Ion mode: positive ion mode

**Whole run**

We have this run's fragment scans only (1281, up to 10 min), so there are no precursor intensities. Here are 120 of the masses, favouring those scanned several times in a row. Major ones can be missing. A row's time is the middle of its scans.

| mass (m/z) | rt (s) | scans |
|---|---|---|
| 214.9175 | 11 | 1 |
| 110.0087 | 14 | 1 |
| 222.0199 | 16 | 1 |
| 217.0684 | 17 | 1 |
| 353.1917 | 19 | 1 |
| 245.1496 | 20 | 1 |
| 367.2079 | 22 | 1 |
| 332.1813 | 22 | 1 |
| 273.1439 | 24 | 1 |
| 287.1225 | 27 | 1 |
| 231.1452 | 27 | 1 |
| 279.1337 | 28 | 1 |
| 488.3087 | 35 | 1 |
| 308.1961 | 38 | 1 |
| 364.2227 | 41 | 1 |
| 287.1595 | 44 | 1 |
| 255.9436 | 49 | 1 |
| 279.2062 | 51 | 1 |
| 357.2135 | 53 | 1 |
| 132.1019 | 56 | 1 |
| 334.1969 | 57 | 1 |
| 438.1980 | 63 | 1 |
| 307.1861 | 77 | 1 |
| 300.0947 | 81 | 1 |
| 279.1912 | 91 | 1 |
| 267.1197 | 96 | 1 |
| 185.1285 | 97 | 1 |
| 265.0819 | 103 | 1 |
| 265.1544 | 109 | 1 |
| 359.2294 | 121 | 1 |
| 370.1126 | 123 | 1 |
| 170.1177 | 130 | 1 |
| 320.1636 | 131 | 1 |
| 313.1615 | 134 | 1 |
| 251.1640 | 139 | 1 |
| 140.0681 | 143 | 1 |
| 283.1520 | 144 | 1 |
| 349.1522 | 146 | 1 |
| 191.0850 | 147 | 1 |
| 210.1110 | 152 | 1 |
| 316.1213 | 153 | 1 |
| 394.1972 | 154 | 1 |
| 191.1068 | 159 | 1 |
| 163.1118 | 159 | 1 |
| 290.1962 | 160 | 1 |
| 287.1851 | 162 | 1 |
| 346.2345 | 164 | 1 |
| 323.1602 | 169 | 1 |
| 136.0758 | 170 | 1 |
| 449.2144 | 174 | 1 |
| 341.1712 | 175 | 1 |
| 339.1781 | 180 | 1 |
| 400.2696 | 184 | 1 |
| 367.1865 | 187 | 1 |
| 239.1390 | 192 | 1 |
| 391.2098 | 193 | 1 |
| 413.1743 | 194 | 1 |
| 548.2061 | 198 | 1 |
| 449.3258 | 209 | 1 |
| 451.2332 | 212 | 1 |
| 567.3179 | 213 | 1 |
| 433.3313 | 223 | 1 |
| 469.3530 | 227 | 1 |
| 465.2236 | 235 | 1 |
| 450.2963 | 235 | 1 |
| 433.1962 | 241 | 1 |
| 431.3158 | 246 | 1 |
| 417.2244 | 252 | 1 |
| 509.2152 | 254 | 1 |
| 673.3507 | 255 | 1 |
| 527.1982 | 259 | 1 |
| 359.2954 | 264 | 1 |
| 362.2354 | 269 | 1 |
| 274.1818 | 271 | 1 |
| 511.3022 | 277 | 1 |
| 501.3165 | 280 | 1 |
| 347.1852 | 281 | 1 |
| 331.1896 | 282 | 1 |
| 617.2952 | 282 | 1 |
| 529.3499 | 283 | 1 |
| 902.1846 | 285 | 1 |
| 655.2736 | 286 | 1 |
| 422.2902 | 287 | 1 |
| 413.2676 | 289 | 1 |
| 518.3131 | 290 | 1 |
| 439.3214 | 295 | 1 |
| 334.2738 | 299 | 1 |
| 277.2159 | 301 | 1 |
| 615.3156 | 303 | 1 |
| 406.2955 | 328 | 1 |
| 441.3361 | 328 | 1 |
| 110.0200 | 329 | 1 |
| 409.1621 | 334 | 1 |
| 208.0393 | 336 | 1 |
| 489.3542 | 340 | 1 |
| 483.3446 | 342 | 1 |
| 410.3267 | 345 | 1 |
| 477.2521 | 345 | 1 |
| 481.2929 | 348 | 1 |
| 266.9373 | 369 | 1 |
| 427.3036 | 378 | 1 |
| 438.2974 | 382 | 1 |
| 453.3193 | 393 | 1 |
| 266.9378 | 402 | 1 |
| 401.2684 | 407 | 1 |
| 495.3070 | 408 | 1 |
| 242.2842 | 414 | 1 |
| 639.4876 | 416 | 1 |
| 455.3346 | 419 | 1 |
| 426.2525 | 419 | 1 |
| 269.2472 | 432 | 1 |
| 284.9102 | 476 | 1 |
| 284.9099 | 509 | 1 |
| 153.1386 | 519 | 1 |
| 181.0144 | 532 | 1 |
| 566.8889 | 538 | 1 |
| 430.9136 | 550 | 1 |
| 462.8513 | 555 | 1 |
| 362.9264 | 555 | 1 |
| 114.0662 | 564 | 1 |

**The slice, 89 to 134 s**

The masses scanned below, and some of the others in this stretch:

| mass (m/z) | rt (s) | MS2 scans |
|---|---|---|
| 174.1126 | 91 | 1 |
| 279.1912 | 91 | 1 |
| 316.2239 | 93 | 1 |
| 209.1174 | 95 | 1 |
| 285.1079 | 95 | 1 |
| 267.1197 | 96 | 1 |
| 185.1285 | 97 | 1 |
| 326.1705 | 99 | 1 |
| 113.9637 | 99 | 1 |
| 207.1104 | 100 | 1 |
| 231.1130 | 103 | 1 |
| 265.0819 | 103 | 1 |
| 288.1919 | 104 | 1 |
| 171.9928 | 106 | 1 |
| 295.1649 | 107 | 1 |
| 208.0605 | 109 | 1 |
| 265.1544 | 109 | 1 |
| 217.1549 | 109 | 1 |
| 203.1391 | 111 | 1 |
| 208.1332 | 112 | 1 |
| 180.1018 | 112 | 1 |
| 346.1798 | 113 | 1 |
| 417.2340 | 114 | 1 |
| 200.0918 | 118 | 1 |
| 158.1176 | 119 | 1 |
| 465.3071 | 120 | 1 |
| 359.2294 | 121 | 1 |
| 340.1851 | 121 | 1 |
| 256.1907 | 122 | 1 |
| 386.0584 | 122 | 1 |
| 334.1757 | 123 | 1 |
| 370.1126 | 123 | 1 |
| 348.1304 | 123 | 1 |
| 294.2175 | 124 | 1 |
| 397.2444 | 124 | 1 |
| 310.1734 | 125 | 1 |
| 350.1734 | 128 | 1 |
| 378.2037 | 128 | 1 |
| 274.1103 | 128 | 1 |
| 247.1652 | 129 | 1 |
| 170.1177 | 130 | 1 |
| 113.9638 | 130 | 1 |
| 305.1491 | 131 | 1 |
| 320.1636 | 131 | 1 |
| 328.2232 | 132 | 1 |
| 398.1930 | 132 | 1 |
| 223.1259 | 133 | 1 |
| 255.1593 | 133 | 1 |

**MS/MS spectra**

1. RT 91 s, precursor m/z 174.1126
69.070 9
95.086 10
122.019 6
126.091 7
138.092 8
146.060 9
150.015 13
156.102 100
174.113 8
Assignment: Composition C8H16NO3+; not identified further. Confidence 0.99.
Fragment ions:
  174.113 = C8H16NO3+ (precursor)
  156.102 = C8H14NO2+
  138.092 = C8H12NO+
  126.091 = C7H12NO+
  95.086 = C7H11+
  69.070 = C5H9+

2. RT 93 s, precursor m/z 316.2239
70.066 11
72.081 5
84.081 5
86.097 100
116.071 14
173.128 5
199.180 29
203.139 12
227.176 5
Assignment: C15H30N3O4+; most likely C15H29N3O4 as [M+H]+. No structure assigned. Confidence 0.97.
Fragment ions:
  227.176 = C12H23N2O2+
  203.139 = C9H19N2O3+
  199.180 = C11H23N2O+
  173.128 = C8H17N2O2+
  116.071 = C5H10NO2+
  86.097 = C5H12N+
  84.081 = C5H10N+
  72.081 = C4H10N+
  70.066 = C4H8N+

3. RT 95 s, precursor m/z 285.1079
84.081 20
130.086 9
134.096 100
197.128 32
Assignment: Formula only (level 4): C12H16N2O6, [M+H]+.
Fragment ions:
  197.128 = C10H17N2O2+
  134.096 = C9H12N+
  130.086 = C6H12NO2+
  84.081 = C5H10N+

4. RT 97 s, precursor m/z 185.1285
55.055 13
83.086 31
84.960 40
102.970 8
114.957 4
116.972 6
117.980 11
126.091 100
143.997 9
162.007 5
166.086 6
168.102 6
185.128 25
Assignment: Ion formula probably C9H17N2O2+. May be an in-source fragment. Confidence 0.78.
Fragment ions:
  185.128 = C9H17N2O2+ (precursor)
  168.102 = C9H14NO2+
  126.091 = C7H12NO+
  83.086 = C6H11+
  55.055 = C4H7+

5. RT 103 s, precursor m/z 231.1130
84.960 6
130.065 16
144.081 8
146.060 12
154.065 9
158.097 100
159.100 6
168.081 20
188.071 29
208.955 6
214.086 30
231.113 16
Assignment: Putatively Tetrahydroharman-3-carboxylic acid (C13H14N2O2, [M+H]+): CC1NC(C(=O)O)Cc2c1[nH]c1ccccc21 Isomers are not excluded. Belongs to Harmala alkaloids.
Fragment ions:
  231.113 = C13H15N2O2+ (precursor)
  214.086 = C13H12NO2+
  188.071 = C11H10NO2+
  168.081 = C12H10N+
  158.097 = C11H12N+
  154.065 = C11H8N+
  146.060 = C9H8NO+
  144.081 = C10H10N+
  130.065 = C9H8N+ indolylmethyl (quinolinium)

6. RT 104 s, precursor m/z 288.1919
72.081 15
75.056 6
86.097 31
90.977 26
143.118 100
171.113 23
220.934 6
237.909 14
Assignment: C13H26N3O4+; most likely C13H25N3O4 as [M+H]+. No structure assigned. Confidence 0.97.
Fragment ions:
  171.113 = C8H15N2O2+
  143.118 = C7H15N2O+
  86.097 = C5H12N+
  75.056 = C2H7N2O+
  72.081 = C4H10N+
Chance of each structure for C13H25N3O4 [M+H]+:
  Ala-Val-Val, CC(N)C(=O)NC(C(=O)NC(C(=O)O)C(C)C)C(C)C (17%)
  other (83%)

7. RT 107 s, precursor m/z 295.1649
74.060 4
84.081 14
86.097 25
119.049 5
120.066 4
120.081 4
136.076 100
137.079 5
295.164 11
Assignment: H-Tyr-Ile-OH, CCC(C)C(NC(=O)C(N)Cc1ccc(O)cc1)C(=O)O or a close isomer (C15H22N2O4, [M+H]+). Confidence 0.90. Class: Carboxylic acids and derivatives.
Fragment ions:
  295.164 = C15H23N2O4+ (precursor)
  136.076 = C8H10NO+
  120.081 = C8H10N+
  120.066 = C4H10NO3+
  119.049 = C8H7O+
  86.097 = C5H12N+
  84.081 = C5H10N+
  74.060 = C3H8NO+
Chance of each structure for C15H22N2O4 [M+H]+:
  H-Tyr-Ile-OH, CCC(C)C(NC(=O)C(N)Cc1ccc(O)cc1)C(=O)O (16%)
  H-Tyr-Leu-OH, CC(C)CC(NC(=O)C(N)Cc1ccc(O)cc1)C(=O)O (9%)
  other (75%)

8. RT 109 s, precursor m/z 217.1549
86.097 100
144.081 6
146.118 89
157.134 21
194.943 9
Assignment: C10H21N2O3+; most likely C10H20N2O3 as [M+H]+. No structure assigned. Confidence 0.98. Class: Carboxylic acids and derivatives.
Fragment ions:
  157.134 = C8H17N2O+
  146.118 = C7H16NO2+
  86.097 = C5H12N+

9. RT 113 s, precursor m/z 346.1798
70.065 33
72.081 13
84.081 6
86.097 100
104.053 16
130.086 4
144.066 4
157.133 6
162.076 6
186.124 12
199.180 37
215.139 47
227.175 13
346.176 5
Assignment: C15H28N3O4S+; most likely C15H27N3O4S as [M+H]+. No structure assigned. Confidence 0.96.
Fragment ions:
  346.176 = C15H28N3O4S+ (precursor)
  227.175 = C12H23N2O2+
  215.139 = C10H19N2O3+
  199.180 = C11H23N2O+
  186.124 = C8H16N3O2+
  162.076 = C6H12NO4+
  157.133 = C8H17N2O+
  144.066 = C6H10NO3+
  130.086 = C6H12NO2+
  104.053 = C4H10NS+
  86.097 = C5H12N+
  84.081 = C5H10N+
  72.081 = C4H10N+
  70.065 = C4H8N+
Chance of each structure for C15H27N3O4S [M+H]+:
  Met-Pro-Val, CSCCC(N)C(=O)N1CCCC1C(=O)NC(C(=O)O)C(C)C (32%)
  other (68%)

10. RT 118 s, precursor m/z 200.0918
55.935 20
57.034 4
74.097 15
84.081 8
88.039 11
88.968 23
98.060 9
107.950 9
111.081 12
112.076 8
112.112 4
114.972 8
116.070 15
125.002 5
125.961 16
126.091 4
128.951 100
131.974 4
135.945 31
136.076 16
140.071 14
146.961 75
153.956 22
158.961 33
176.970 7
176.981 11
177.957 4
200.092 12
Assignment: Reads as inorganic or metal-containing ion. Confidence 0.80.

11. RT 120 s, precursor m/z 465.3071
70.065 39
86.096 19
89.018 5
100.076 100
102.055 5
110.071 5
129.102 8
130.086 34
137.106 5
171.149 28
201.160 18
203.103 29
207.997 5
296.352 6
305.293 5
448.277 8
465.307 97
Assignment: C24H41N4O5+; most likely C24H40N4O5 as [M+H]+. No structure assigned. Confidence 0.72.
Fragment ions:
  465.307 = C24H41N4O5+ (precursor)
  203.103 = C8H15N2O4+
  201.160 = C10H21N2O2+
  171.149 = C9H19N2O+
  130.086 = C6H12NO2+
  129.102 = C6H13N2O+
  110.071 = C5H8N3+
  102.055 = C4H8NO2+
  100.076 = C5H10NO+
  86.096 = C5H12N+
  70.065 = C4H8N+
Chance of each structure for C24H40N4O5 [M+H]+:
  CC(=O)NCCCNCCCCN(CCCNC(=O)C(C)O)C(=O)CCc1ccc(O)cc1 (in silico) (11%)
  other (89%)

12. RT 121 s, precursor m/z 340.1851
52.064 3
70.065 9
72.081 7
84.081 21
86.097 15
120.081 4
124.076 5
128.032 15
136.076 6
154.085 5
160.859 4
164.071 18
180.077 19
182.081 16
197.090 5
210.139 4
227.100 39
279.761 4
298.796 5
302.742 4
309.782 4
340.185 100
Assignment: C14H27N3NaO5+; most likely C14H27N3O5 as [M+Na]+. No structure assigned. Confidence 0.91.
Fragment ions:
  340.185 = C14H27N3NaO5+ (precursor)
  227.100 = C8H16N2NaO4+
  197.090 = C7H14N2NaO3+
  182.081 = C9H12NO3+
  180.077 = C8H10N3O2+
  164.071 = C9H10NO2+
  136.076 = C8H10NO+
  128.032 = C3H7NNaO3+
  124.076 = C7H10NO+
  120.081 = C8H10N+
  86.097 = C5H12N+
  84.081 = C5H10N+
  72.081 = C4H10N+
  70.065 = C4H8N+

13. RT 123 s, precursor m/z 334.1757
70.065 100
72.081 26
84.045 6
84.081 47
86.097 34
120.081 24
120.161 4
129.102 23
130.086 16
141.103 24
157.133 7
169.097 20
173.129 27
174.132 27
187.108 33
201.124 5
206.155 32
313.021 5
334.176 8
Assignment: C17H24N3O4+; most likely C17H23N3O4 as [M+H]+. No structure assigned. Confidence 0.97.
Fragment ions:
  334.176 = C17H24N3O4+ (precursor)
  206.155 = C13H20NO+
  201.124 = C9H17N2O3+
  187.108 = C8H15N2O3+
  173.129 = C8H17N2O2+
  169.097 = C8H13N2O2+
  157.133 = C8H17N2O+
  141.103 = C7H13N2O+
  130.086 = C6H12NO2+
  129.102 = C6H13N2O+
  120.081 = C8H10N+
  86.097 = C5H12N+
  84.081 = C5H10N+
  84.045 = C4H6NO+
  72.081 = C4H10N+
  70.065 = C4H8N+
Chance of each structure for C17H23N3O4 [M+H]+:
  Pro-Ala-Phe, CC(NC(=O)C1CCCN1)C(=O)NC(Cc1ccccc1)C(=O)O (45%)
  Ala-Pro-Phe, CC(N)C(=O)N1CCCC1C(=O)NC(Cc1ccccc1)C(=O)O (11%)
  Ala-Phe-Pro, CC(N)C(=O)NC(Cc1ccccc1)C(=O)N1CCCC1C(=O)O (3%)
  other (41%)

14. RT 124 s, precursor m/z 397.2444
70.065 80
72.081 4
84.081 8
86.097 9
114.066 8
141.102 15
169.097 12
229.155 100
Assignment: C19H33N4O5+; most likely C19H32N4O5 as [M+H]+. No structure assigned. Confidence 0.99. Class: Polypeptides.
Fragment ions:
  229.155 = C11H21N2O3+
  169.097 = C8H13N2O2+
  141.102 = C7H13N2O+
  114.066 = C4H8N3O+
  86.097 = C5H12N+
  84.081 = C5H10N+
  72.081 = C4H10N+
  70.065 = C4H8N+
Chance of each structure for C19H32N4O5 [M+H]+:
  CCC(C)C(NC(=O)C1CCCN1C(=O)C(C)NC(=O)C1CCCN1)C(=O)O (in silico) (9%)
  CC(C)CC(NC(=O)C1CCCN1C(=O)C(C)NC(=O)C1CCCN1)C(=O)O (in silico) (3%)
  other (88%)

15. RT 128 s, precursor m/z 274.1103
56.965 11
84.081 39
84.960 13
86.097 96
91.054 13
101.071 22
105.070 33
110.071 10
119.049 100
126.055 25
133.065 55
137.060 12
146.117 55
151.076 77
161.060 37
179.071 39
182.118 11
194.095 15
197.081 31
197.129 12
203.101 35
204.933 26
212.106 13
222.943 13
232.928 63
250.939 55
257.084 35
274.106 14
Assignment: Ion formula probably C12H20NO4S+. A better scan would help confirm this. Confidence 0.69.
Fragment ions:
  257.084 = C12H17O4S+
  197.081 = C10H13O4+
  182.118 = C10H16NO2+
  179.071 = C10H11O3+
  161.060 = C10H9O2+
  151.076 = C9H11O2+
  137.060 = C8H9O2+
  133.065 = C9H9O+
  119.049 = C8H7O+
  105.070 = C8H9+
  91.054 = C7H7+

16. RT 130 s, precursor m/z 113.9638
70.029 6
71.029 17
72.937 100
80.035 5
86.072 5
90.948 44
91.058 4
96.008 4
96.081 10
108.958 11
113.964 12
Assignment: Reads as iron adduct ion (FeC2H4NO+). Confidence 0.97.

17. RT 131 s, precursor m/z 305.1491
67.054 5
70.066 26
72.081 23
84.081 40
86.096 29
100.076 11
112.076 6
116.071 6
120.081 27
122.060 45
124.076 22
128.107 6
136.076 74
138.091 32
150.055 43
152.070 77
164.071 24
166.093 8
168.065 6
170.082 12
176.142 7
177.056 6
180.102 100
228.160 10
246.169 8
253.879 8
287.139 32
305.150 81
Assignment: Composition C16H21N2O4+; not identified further. A better scan would help confirm this. Confidence 0.93.
Fragment ions:
  305.150 = C16H21N2O4+ (precursor)
  287.139 = C16H19N2O3+
  180.102 = C10H14NO2+
  170.082 = C8H12NO3+
  168.065 = C8H10NO3+
  164.071 = C9H10NO2+
  152.070 = C8H10NO2+
  150.055 = C8H8NO2+
  138.091 = C8H12NO+
  136.076 = C8H10NO+
  128.107 = C7H14NO+
  124.076 = C7H10NO+
  122.060 = C7H8NO+
  120.081 = C8H10N+
  116.071 = C5H10NO2+
  112.076 = C6H10NO+
  100.076 = C5H10NO+
  86.096 = C5H12N+
  84.081 = C5H10N+
  72.081 = C4H10N+
  70.066 = C4H8N+
  67.054 = C5H7+

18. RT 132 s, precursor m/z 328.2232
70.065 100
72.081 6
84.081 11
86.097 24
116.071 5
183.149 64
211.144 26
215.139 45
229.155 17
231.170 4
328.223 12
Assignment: C16H30N3O4+; most likely C16H29N3O4 as [M+H]+. No structure assigned. Confidence 0.98.
Fragment ions:
  328.223 = C16H30N3O4+ (precursor)
  231.170 = C11H23N2O3+
  229.155 = C11H21N2O3+
  215.139 = C10H19N2O3+
  211.144 = C11H19N2O2+
  183.149 = C10H19N2O+
  116.071 = C5H10NO2+
  86.097 = C5H12N+
  84.081 = C5H10N+
  72.081 = C4H10N+
  70.065 = C4H8N+
Chance of each structure for C16H29N3O4 [M+H]+:
  Ile-Pro-Val, CCC(C)C(N)C(=O)N1CCCC1C(=O)NC(C(=O)O)C(C)C (28%)
  Leu-Pro-Val, CC(C)CC(N)C(=O)N1CCCC1C(=O)NC(C(=O)O)C(C)C (10%)
  CCC(C)C(NC(=O)C1CCCN1C(=O)C(N)C(C)C)C(=O)O (3%)
  other (59%)

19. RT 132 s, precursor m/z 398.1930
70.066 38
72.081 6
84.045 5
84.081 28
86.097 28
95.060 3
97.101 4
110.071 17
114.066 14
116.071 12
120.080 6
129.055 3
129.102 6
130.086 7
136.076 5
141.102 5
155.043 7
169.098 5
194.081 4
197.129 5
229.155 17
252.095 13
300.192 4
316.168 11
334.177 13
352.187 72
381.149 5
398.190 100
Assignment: Neutral losses: CH2O2 to 352.187, CH2O2 + H2O to 334.177. Fragments with one fitting formula: 169.098 C8H13N2O2+, 136.076 C8H10NO+, 130.086 C6H12NO2+, 129.102 C6H13N2O+, 120.080 C8H10N+, 116.071 C5H10NO2+, 114.066 C4H8N3O+, 110.071 C5H8N3+, 86.097 C5H12N+, 84.081 C5H10N+, 84.045 C4H6NO+, 72.081 C4H10N+, 70.066 C4H8N+. Ranked ion formulas (unconfirmed): C18H28N3O7+ 0.49.

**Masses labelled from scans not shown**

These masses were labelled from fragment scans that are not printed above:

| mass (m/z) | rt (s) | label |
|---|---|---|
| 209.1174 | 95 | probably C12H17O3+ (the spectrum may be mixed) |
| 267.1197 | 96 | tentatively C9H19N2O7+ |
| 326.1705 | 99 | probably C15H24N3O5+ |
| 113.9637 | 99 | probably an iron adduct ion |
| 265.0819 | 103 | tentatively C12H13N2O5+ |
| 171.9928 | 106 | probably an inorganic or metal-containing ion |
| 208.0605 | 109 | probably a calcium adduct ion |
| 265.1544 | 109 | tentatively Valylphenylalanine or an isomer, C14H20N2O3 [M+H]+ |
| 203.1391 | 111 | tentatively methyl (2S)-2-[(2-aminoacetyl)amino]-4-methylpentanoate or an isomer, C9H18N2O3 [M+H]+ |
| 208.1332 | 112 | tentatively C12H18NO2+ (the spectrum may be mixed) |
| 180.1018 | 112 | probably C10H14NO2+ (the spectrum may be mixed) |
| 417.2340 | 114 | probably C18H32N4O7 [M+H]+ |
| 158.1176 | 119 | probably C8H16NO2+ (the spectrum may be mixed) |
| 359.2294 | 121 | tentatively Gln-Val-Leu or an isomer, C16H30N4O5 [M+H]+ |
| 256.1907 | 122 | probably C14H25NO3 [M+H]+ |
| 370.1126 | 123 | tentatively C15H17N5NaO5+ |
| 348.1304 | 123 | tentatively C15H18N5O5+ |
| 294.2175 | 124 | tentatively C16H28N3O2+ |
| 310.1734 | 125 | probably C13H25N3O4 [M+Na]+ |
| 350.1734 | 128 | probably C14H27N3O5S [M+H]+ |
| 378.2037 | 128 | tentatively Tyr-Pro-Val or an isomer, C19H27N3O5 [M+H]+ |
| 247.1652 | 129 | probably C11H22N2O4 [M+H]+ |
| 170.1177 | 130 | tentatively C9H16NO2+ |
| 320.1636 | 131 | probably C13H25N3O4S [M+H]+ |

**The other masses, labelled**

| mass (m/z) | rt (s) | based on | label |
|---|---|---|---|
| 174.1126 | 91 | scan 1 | C8H16NO3+ |
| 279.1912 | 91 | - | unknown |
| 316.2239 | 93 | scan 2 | probably C15H29N3O4 [M+H]+ |
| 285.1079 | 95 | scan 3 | probably C12H16N2O6 [M+H]+ |
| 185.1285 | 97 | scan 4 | tentatively C9H17N2O2+ |
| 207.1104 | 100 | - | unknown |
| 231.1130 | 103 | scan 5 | putatively Tetrahydroharman-3-carboxylic acid, C13H14N2O2 [M+H]+ |
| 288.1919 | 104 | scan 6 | probably C13H25N3O4 [M+H]+ |
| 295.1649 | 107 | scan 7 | H-Tyr-Ile-OH or an isomer, C15H22N2O4 [M+H]+ |
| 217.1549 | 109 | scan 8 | probably C10H20N2O3 [M+H]+ |
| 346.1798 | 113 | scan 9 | probably C15H27N3O4S [M+H]+ |
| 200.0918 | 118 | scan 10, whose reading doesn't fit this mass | unknown |
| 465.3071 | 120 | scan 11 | probably C24H40N4O5 [M+H]+ |
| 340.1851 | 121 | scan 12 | probably C14H27N3O5 [M+Na]+ |
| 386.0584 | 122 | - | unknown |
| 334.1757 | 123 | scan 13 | probably C17H23N3O4 [M+H]+ |
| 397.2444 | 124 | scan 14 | probably C19H32N4O5 [M+H]+ |
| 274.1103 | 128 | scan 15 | tentatively C12H20NO4S+ |
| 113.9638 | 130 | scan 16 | probably an iron adduct ion |
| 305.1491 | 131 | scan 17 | probably C16H21N2O4+ |
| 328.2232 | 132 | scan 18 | probably C16H29N3O4 [M+H]+ |
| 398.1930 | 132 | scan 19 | unknown |
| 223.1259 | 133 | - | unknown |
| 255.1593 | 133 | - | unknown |